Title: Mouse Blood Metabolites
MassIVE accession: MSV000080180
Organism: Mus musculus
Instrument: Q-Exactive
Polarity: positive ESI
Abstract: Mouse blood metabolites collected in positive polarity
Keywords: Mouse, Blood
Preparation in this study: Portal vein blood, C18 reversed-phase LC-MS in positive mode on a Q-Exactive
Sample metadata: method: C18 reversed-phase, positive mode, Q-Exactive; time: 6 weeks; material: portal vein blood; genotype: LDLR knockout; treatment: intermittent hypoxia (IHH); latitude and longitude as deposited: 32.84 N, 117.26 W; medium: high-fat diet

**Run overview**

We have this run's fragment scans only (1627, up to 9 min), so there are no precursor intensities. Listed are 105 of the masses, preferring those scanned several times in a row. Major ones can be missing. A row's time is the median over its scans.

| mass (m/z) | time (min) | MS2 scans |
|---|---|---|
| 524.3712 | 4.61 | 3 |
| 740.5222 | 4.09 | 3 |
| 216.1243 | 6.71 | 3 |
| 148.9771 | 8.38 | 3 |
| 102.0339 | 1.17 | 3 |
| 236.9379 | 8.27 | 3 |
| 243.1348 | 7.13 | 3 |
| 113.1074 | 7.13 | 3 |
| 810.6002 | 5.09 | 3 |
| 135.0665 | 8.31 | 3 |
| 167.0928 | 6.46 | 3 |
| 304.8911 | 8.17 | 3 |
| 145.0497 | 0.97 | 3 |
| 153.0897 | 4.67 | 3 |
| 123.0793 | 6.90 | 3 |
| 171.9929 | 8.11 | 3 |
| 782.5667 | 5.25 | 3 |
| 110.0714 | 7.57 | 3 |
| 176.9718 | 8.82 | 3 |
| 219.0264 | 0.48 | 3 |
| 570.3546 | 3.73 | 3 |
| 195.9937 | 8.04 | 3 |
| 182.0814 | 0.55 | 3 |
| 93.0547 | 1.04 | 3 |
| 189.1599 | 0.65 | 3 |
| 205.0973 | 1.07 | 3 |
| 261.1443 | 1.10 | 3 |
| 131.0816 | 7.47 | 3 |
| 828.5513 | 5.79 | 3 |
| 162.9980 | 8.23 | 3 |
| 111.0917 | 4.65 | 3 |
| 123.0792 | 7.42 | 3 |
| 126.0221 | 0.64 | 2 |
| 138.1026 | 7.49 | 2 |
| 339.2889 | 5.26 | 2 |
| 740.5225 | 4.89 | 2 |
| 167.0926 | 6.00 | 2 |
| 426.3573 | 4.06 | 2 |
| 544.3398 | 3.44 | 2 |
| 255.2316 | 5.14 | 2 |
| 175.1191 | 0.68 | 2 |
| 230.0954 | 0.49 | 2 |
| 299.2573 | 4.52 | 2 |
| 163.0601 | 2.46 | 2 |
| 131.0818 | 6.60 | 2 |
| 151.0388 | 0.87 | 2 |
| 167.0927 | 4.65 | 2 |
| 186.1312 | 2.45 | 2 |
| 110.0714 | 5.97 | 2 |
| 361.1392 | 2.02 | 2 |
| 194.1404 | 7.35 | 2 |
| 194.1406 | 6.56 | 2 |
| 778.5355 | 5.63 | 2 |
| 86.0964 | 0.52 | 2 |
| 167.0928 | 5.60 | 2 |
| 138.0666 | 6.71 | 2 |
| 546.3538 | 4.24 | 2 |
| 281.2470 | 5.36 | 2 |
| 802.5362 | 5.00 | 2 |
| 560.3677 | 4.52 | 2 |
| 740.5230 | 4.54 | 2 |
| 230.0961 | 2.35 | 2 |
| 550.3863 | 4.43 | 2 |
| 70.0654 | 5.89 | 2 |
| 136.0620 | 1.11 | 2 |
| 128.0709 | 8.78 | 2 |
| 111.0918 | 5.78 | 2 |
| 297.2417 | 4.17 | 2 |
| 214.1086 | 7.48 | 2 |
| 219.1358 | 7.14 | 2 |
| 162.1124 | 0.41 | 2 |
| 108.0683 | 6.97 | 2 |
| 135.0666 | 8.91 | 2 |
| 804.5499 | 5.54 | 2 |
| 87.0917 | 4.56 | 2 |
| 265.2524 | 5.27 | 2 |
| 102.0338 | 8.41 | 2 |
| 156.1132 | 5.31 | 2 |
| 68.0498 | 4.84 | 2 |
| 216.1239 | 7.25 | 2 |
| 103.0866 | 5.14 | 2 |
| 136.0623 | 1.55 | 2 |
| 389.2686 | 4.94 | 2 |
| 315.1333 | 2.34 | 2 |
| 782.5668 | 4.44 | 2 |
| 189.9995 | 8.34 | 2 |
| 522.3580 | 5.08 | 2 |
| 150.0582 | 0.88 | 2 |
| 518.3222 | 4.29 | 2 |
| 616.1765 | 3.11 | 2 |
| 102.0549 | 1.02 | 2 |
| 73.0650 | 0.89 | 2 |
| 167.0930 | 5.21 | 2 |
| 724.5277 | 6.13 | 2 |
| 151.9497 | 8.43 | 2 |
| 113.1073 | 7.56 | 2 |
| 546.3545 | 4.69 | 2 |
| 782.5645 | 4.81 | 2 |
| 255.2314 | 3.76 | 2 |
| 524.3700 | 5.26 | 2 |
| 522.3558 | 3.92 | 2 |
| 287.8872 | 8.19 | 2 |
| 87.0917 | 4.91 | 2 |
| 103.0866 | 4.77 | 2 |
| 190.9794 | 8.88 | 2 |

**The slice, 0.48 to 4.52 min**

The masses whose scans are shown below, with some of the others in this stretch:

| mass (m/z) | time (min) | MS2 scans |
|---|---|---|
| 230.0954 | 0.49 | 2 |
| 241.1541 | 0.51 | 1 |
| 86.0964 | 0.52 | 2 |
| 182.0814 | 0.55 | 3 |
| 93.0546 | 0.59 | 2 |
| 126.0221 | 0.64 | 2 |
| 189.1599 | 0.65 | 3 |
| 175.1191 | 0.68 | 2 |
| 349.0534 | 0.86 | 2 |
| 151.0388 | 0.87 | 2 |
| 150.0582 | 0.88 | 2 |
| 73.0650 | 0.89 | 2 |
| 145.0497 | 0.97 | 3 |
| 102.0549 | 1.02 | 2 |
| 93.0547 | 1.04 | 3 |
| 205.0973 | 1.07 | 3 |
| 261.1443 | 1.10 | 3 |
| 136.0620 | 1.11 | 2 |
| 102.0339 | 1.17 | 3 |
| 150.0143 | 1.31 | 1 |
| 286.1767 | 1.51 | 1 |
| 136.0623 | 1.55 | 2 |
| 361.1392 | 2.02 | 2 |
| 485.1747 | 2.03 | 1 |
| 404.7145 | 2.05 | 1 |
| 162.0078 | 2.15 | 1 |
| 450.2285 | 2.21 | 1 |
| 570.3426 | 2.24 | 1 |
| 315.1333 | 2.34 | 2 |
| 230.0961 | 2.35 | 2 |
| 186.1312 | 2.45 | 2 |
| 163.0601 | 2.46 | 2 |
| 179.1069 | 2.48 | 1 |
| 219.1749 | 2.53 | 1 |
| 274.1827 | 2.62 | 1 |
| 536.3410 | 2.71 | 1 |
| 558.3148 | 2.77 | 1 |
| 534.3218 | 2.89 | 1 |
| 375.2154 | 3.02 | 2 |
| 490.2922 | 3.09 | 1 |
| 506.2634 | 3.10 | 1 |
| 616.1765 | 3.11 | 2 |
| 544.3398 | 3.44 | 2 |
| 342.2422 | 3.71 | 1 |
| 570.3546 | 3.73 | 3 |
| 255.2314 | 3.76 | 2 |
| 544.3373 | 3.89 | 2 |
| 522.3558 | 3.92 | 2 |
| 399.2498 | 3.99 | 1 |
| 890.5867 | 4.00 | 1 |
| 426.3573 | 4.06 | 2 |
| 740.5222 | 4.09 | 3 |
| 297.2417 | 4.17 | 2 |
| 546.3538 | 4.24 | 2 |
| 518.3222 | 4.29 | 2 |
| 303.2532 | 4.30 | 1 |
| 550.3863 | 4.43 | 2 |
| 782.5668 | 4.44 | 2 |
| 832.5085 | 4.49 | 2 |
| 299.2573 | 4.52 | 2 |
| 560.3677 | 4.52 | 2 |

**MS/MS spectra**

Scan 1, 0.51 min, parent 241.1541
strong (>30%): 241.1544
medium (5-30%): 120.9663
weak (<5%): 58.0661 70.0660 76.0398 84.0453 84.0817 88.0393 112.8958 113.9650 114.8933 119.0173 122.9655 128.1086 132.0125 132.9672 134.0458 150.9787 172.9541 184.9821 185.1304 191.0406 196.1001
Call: Tentative composition C12H21N2O3+. This spectrum alone may not be enough to confirm it.

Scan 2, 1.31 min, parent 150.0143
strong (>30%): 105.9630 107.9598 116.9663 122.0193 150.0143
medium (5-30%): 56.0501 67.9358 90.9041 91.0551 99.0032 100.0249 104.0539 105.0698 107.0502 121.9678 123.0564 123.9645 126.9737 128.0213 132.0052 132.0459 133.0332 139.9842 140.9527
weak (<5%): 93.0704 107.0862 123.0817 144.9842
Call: Losses from the precursor: CO to 122.0193.

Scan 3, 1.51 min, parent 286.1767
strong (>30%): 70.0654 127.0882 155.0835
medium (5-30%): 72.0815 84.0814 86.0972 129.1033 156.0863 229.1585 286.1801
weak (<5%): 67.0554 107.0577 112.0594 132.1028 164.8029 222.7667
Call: Tentative composition C13H24N3O4+. This scan alone may not settle the call. Much of the strong signal is not assigned to this ion.

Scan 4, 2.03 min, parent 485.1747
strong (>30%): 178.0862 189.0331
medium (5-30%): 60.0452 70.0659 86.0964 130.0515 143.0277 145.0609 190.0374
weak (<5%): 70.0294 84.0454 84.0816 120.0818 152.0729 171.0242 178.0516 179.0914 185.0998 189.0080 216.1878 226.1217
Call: Fragments with one fitting formula: 86.0964 C5H12N+, 70.0659 C4H8N+, 60.0452 C2H6NO+. Commonly read as 86.0964 (leucine or isoleucine immonium), 70.0659 (proline immonium), though other structures fit.

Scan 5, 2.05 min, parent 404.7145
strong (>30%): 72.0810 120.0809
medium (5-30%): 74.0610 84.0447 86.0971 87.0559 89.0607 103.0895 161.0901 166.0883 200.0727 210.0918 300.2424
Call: Fragments with one fitting formula: 120.0809 C8H10N+, 89.0607 C4H9O2+, 87.0559 C3H7N2O+, 86.0971 C5H12N+, 84.0447 C4H6NO+, 74.0610 C3H8NO+, 72.0810 C4H10N+. Commonly read as 120.0809 (phenylalanine immonium), 86.0971 (leucine or isoleucine immonium), though other structures fit.

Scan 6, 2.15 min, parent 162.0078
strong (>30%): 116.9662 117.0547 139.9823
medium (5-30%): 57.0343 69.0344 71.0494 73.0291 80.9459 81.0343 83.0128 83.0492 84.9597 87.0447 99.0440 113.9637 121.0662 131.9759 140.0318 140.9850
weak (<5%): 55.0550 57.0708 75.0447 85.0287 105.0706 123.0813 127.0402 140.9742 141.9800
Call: Likely inorganic or metal-containing ion. This scan alone may not settle the call. Confidence 0.71.

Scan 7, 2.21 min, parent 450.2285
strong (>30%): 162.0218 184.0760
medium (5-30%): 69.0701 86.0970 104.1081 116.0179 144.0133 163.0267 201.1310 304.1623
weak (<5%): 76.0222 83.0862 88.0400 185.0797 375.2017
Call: Fragments with one fitting formula: 104.1081 C5H14NO+, 86.0970 C5H12N+, 69.0701 C5H9+. Commonly read as 104.1081 (choline), though other structures fit.

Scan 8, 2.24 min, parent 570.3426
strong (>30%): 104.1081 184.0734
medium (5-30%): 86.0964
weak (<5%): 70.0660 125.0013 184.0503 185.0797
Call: A weak lead: LPC 18:1;O3, C26H52NO10P, [M+H]+. Confidence 0.94.
Assigned peaks: 86.0964: C5H12N+; 104.1081: C5H14NO+; 184.0734: C5H15NO4P+

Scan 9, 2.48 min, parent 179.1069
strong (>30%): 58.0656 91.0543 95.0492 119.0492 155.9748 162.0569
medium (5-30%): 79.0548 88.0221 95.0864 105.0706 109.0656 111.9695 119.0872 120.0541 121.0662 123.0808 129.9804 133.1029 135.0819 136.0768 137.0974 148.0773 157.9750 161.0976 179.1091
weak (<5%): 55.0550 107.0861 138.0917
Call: C11H15O2+; most likely C11H14O2 as [M+H]+. No structure assigned.

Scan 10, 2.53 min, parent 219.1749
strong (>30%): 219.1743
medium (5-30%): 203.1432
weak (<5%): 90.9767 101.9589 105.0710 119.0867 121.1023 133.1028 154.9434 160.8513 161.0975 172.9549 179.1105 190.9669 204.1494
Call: Tentative composition C15H23O+. Confidence 0.52.
Assigned peaks: 105.0710: C8H9+; 119.0867: C9H11+; 121.1023: C9H13+ (C6H10O lost); 203.1432: C14H19O+ (CH4 lost); 219.1743: precursor
Structure candidates for C15H22O [M+H]+, most likely first: 3,5-Di-tert-butylbenzaldehyde, CC(C)(C)c1cc(C=O)cc(C(C)(C)C)c1, p=13%; not listed, p=87%

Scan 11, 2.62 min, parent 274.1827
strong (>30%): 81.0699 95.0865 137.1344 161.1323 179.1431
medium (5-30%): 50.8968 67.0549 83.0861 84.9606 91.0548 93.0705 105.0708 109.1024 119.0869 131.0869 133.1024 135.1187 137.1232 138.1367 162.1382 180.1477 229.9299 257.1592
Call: Tentative composition C14H28NO2S+. Confidence 0.71.
Assigned peaks: 67.0549: C5H7+; 81.0699: C6H9+; 83.0861: C6H11+; 91.0548: C7H7+; 93.0705: C7H9+; 95.0865: C7H11+; 105.0708: C8H9+; 109.1024: C8H13+; 133.1024: C10H13+; 161.1323: C12H17+; 179.1431: C12H19O+

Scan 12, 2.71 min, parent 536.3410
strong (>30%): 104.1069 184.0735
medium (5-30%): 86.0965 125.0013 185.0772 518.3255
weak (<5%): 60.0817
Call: Fragments with one fitting formula: 104.1069 C5H14NO+, 86.0965 C5H12N+. Commonly read as 104.1069 (choline), though other structures fit.

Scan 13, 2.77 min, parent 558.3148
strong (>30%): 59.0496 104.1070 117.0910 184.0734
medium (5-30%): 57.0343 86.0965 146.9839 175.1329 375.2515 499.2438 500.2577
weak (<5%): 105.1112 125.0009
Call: Tentative composition C26H50NNaO8P+. Confidence 0.86. Class: Glycerophospholipids. Another ion of the same compound would help confirm this.
Assigned peaks: 57.0343: C3H5O+; 59.0496: C3H7O+; 86.0965: C5H12N+; 104.1070: C5H14NO+; 117.0910: C6H13O2+; 146.9839: C4H4O4P+; 175.1329: C9H19O3+; 499.2438: C23H41NaO8P+ (C3H9N lost)

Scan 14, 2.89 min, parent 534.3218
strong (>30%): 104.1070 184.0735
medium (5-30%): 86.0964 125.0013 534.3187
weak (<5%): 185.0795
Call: Probably PC 18:2, C26H48NO8P, as [M+H]+. Confidence 0.88.
Assigned peaks: 86.0964: C5H12N+; 104.1070: C5H14NO+; 184.0735: C5H15NO4P+; 534.3187: precursor

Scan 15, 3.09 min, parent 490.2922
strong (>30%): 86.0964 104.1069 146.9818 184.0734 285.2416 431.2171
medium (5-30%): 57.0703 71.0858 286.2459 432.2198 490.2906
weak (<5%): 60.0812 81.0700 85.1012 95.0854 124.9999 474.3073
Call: C22H46NO7P, [M+Na]+: LPC 14:0 or an isomer (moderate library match). Compound class: lysophosphatidylcholine.
Assigned peaks: 57.0703: C4H9+; 60.0812: C3H10N+; 71.0858: C5H11+; 81.0700: C6H9+; 85.1012: C6H13+; 86.0964: C5H12N+; 95.0854: C7H11+; 104.1069: C5H14NO+; 146.9818: C2H5NaO4P+; 285.2416: C17H33O3+; 431.2171: C19H37NaO7P+ (C3H9N lost); 490.2906: precursor

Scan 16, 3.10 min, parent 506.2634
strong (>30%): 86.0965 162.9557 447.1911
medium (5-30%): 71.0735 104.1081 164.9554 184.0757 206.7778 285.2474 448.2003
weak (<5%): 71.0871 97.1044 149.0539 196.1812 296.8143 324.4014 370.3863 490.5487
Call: Elutes with scan 15, and the two masses fit one molecule, C22H46NO7P, as [M+Na]+ there and [M+K]+ here. So this ion is probably C22H46KNO7P+.
Assigned peaks: 86.0965: C5H12N+; 104.1081: C5H14NO+; 162.9557: C2H5KO4P+; 184.0757: C12H10NO+; 447.1911: C19H37KO7P+ (C3H9N lost)

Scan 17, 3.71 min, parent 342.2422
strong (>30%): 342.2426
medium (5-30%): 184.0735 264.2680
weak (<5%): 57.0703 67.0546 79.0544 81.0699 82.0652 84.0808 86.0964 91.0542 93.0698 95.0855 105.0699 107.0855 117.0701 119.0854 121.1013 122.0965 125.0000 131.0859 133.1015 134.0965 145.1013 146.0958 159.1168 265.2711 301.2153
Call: Fragments with one fitting formula: 159.1168 C12H15+, 145.1013 C11H13+, 134.0965 C9H12N+, 133.1015 C10H13+, 131.0859 C10H11+, 122.0965 C8H12N+, 119.0854 C9H11+, 117.0701 C9H9+, 107.0855 C8H11+, 105.0699 C8H9+, 95.0855 C7H11+, 93.0698 C7H9+, 91.0542 C7H7+, 86.0964 C5H12N+, 84.0808 C5H10N+, 82.0652 C5H8N+, 81.0699 C6H9+, 79.0544 C6H7+, 67.0546 C5H7+, 57.0703 C4H9+.

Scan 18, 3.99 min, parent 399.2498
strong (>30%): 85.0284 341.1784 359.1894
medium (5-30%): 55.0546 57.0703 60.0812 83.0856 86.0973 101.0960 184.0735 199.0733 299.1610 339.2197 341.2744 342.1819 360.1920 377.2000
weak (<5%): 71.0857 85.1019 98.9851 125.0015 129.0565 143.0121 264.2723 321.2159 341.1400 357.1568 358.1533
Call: Likely Tri(butoxyethyl)phosphate, CCCCOCCOP(=O)(OCCOCCCC)OCCOCCCC (C18H39O7P, [M+H]+). Confidence 0.88. Class: Organic phosphoric acids and derivatives. This scan alone may not settle the call.
Assigned peaks: 55.0546: C4H7+; 57.0703: C4H9+ (piece *CCCC); 71.0857: C5H11+; 83.0856: C6H11+; 85.0284: C4H5O2+; 101.0960: C6H13O+ (piece *CCOCCCC); 199.0733: C6H16O5P+; 299.1610: C12H28O6P+ (piece *OP(=O)(OCCOCCCC)OCCOCCCC)
Structure candidates for C18H39O7P [M+H]+, most likely first: Tri(butoxyethyl)phosphate, CCCCOCCOP(=O)(OCCOCCCC)OCCOCCCC, p=88%; not listed, p=12%

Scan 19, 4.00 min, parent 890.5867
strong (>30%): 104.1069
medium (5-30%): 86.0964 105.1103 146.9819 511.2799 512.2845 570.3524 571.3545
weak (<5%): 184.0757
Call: Tentative composition C50H85NO10P+. Confidence 0.53.
Assigned peaks: 86.0964: C5H12N+; 104.1069: C5H14NO+; 511.2799: C27H44O7P+

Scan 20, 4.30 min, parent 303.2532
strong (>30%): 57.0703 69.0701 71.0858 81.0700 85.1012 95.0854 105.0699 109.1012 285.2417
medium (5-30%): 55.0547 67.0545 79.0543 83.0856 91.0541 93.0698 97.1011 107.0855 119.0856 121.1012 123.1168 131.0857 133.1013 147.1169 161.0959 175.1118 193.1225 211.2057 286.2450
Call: C17H35O4+; most likely C17H34O4 as [M+H]+. No structure assigned. Confidence 0.98. Class: Glycerolipids.
Assigned peaks: 55.0547: C4H7+; 57.0703: C4H9+; 67.0545: C5H7+; 69.0701: C5H9+; 71.0858: C5H11+; 79.0543: C6H7+; 81.0700: C6H9+; 83.0856: C6H11+; 85.1012: C6H13+; 91.0541: C7H7+; 93.0698: C7H9+; 95.0854: C7H11+; 97.1011: C7H13+; 105.0699: C8H9+; 107.0855: C8H11+; 109.1012: C8H13+; 119.0856: C9H11+; 121.1012: C9H13+; 123.1168: C9H15+; 131.0857: C10H11+; 133.1013: C10H13+; 147.1169: C11H15+; 211.2057: C14H27O+ (C3H8O3 lost); 285.2417: C17H33O3+ (H2O lost)

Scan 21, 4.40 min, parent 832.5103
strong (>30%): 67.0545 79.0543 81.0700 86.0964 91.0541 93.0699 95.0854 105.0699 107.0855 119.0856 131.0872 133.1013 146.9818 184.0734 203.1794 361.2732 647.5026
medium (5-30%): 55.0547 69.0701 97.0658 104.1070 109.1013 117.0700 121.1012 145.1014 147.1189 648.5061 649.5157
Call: Probably PS 40:8, C46H74NO10P, as [M+H]+. Confidence 0.75.
Assigned peaks: 55.0547: C4H7+; 67.0545: C5H7+; 69.0701: C5H9+; 79.0543: C6H7+; 81.0700: C6H9+; 86.0964: C5H12N+; 91.0541: C7H7+; 93.0699: C7H9+; 95.0854: C7H11+; 97.0658: C6H9O+; 104.1070: C5H14NO+; 105.0699: C8H9+; 107.0855: C8H11+; 109.1013: C8H13+; 117.0700: C9H9+; 119.0856: C9H11+; 121.1012: C9H13+; 133.1013: C10H13+; 145.1014: C11H13+; 184.0734: C5H15NO4P+; 203.1794: C15H23+; 361.2732: C23H37O3+

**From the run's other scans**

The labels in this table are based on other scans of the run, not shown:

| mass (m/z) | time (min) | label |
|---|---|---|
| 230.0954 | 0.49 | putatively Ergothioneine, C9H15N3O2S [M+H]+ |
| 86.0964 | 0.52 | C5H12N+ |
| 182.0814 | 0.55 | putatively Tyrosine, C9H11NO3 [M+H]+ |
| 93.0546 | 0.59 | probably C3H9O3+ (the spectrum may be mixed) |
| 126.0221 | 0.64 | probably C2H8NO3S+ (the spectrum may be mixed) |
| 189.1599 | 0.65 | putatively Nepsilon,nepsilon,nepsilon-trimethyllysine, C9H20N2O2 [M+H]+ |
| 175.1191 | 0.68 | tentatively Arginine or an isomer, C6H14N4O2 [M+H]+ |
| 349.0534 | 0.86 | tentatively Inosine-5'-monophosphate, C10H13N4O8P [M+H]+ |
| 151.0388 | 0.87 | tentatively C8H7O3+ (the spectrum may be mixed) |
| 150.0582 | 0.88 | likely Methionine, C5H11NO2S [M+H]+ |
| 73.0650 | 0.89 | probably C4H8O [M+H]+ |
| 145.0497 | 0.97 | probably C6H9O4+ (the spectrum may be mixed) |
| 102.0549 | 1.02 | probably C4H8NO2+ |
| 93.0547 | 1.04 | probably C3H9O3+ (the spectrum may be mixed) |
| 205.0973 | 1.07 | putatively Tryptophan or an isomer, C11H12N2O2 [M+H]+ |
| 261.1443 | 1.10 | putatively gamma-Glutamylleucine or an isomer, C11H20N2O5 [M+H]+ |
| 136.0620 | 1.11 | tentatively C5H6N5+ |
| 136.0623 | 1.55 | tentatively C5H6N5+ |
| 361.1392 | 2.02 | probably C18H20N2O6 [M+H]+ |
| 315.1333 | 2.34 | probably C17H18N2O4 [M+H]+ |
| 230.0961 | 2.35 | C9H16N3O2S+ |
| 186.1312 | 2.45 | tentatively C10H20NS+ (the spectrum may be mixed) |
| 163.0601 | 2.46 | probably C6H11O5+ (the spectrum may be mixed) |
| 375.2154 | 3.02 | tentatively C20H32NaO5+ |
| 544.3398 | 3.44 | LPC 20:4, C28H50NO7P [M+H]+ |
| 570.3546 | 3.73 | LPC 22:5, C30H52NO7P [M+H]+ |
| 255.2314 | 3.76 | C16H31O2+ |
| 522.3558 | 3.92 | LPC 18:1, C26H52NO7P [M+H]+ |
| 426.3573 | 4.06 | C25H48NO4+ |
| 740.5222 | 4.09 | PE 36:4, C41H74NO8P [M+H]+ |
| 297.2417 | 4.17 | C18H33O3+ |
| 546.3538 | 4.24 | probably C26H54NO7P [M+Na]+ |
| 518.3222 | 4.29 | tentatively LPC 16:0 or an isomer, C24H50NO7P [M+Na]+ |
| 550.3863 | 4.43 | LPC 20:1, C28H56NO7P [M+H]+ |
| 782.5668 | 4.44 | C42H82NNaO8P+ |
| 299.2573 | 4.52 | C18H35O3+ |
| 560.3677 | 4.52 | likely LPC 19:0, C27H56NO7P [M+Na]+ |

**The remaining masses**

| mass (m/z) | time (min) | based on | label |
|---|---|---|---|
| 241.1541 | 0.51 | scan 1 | tentatively C12H21N2O3+ |
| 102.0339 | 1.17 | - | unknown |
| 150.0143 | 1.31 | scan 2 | unknown |
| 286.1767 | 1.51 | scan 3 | tentatively C13H24N3O4+ (the spectrum may be mixed) |
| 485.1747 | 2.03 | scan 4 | unknown |
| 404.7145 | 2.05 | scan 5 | unknown |
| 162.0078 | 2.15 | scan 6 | probably an inorganic or metal-containing ion |
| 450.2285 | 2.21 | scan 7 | unknown |
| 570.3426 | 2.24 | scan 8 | tentatively LPC 18:1;O3, C26H52NO10P [M+H]+ |
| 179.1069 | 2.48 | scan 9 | probably C11H14O2 [M+H]+ |
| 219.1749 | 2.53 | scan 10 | tentatively C15H23O+ |
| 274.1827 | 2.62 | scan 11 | tentatively C14H28NO2S+ |
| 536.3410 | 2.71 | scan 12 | unknown |
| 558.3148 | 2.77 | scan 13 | tentatively C26H50NNaO8P+ |
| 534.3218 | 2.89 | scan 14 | likely PC 18:2, C26H48NO8P [M+H]+ |
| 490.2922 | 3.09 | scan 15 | tentatively LPC 14:0 or an isomer, C22H46NO7P [M+Na]+ |
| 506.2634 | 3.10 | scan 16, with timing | probably [M+K]+ of the molecule that gives 490.2922 (tentatively LPC 14:0 or an isomer) |
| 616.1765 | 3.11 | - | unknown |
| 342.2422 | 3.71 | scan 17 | unknown |
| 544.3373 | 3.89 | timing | probably [M+Na]+ of the molecule that gives 522.3558 (LPC 18:1) |
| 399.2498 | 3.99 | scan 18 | likely Tri(butoxyethyl)phosphate, C18H39O7P [M+H]+, usually a lab contaminant |
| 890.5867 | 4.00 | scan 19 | tentatively C50H85NO10P+ |
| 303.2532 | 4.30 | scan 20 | probably C17H34O4 [M+H]+ |
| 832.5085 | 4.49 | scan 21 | likely PS 40:8, C46H74NO10P [M+H]+ |

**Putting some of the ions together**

- At 3.09 min, 2 masses probably come from one molecule, tentatively LPC 14:0 or an isomer (C22H46NO7P): 490.2922 [M+Na]+ and 506.2634 [M+K]+.
- At 3.92 min, 2 masses probably come from one molecule, LPC 18:1 (C26H52NO7P): 522.3558 [M+H]+ and 544.3373 [M+Na]+.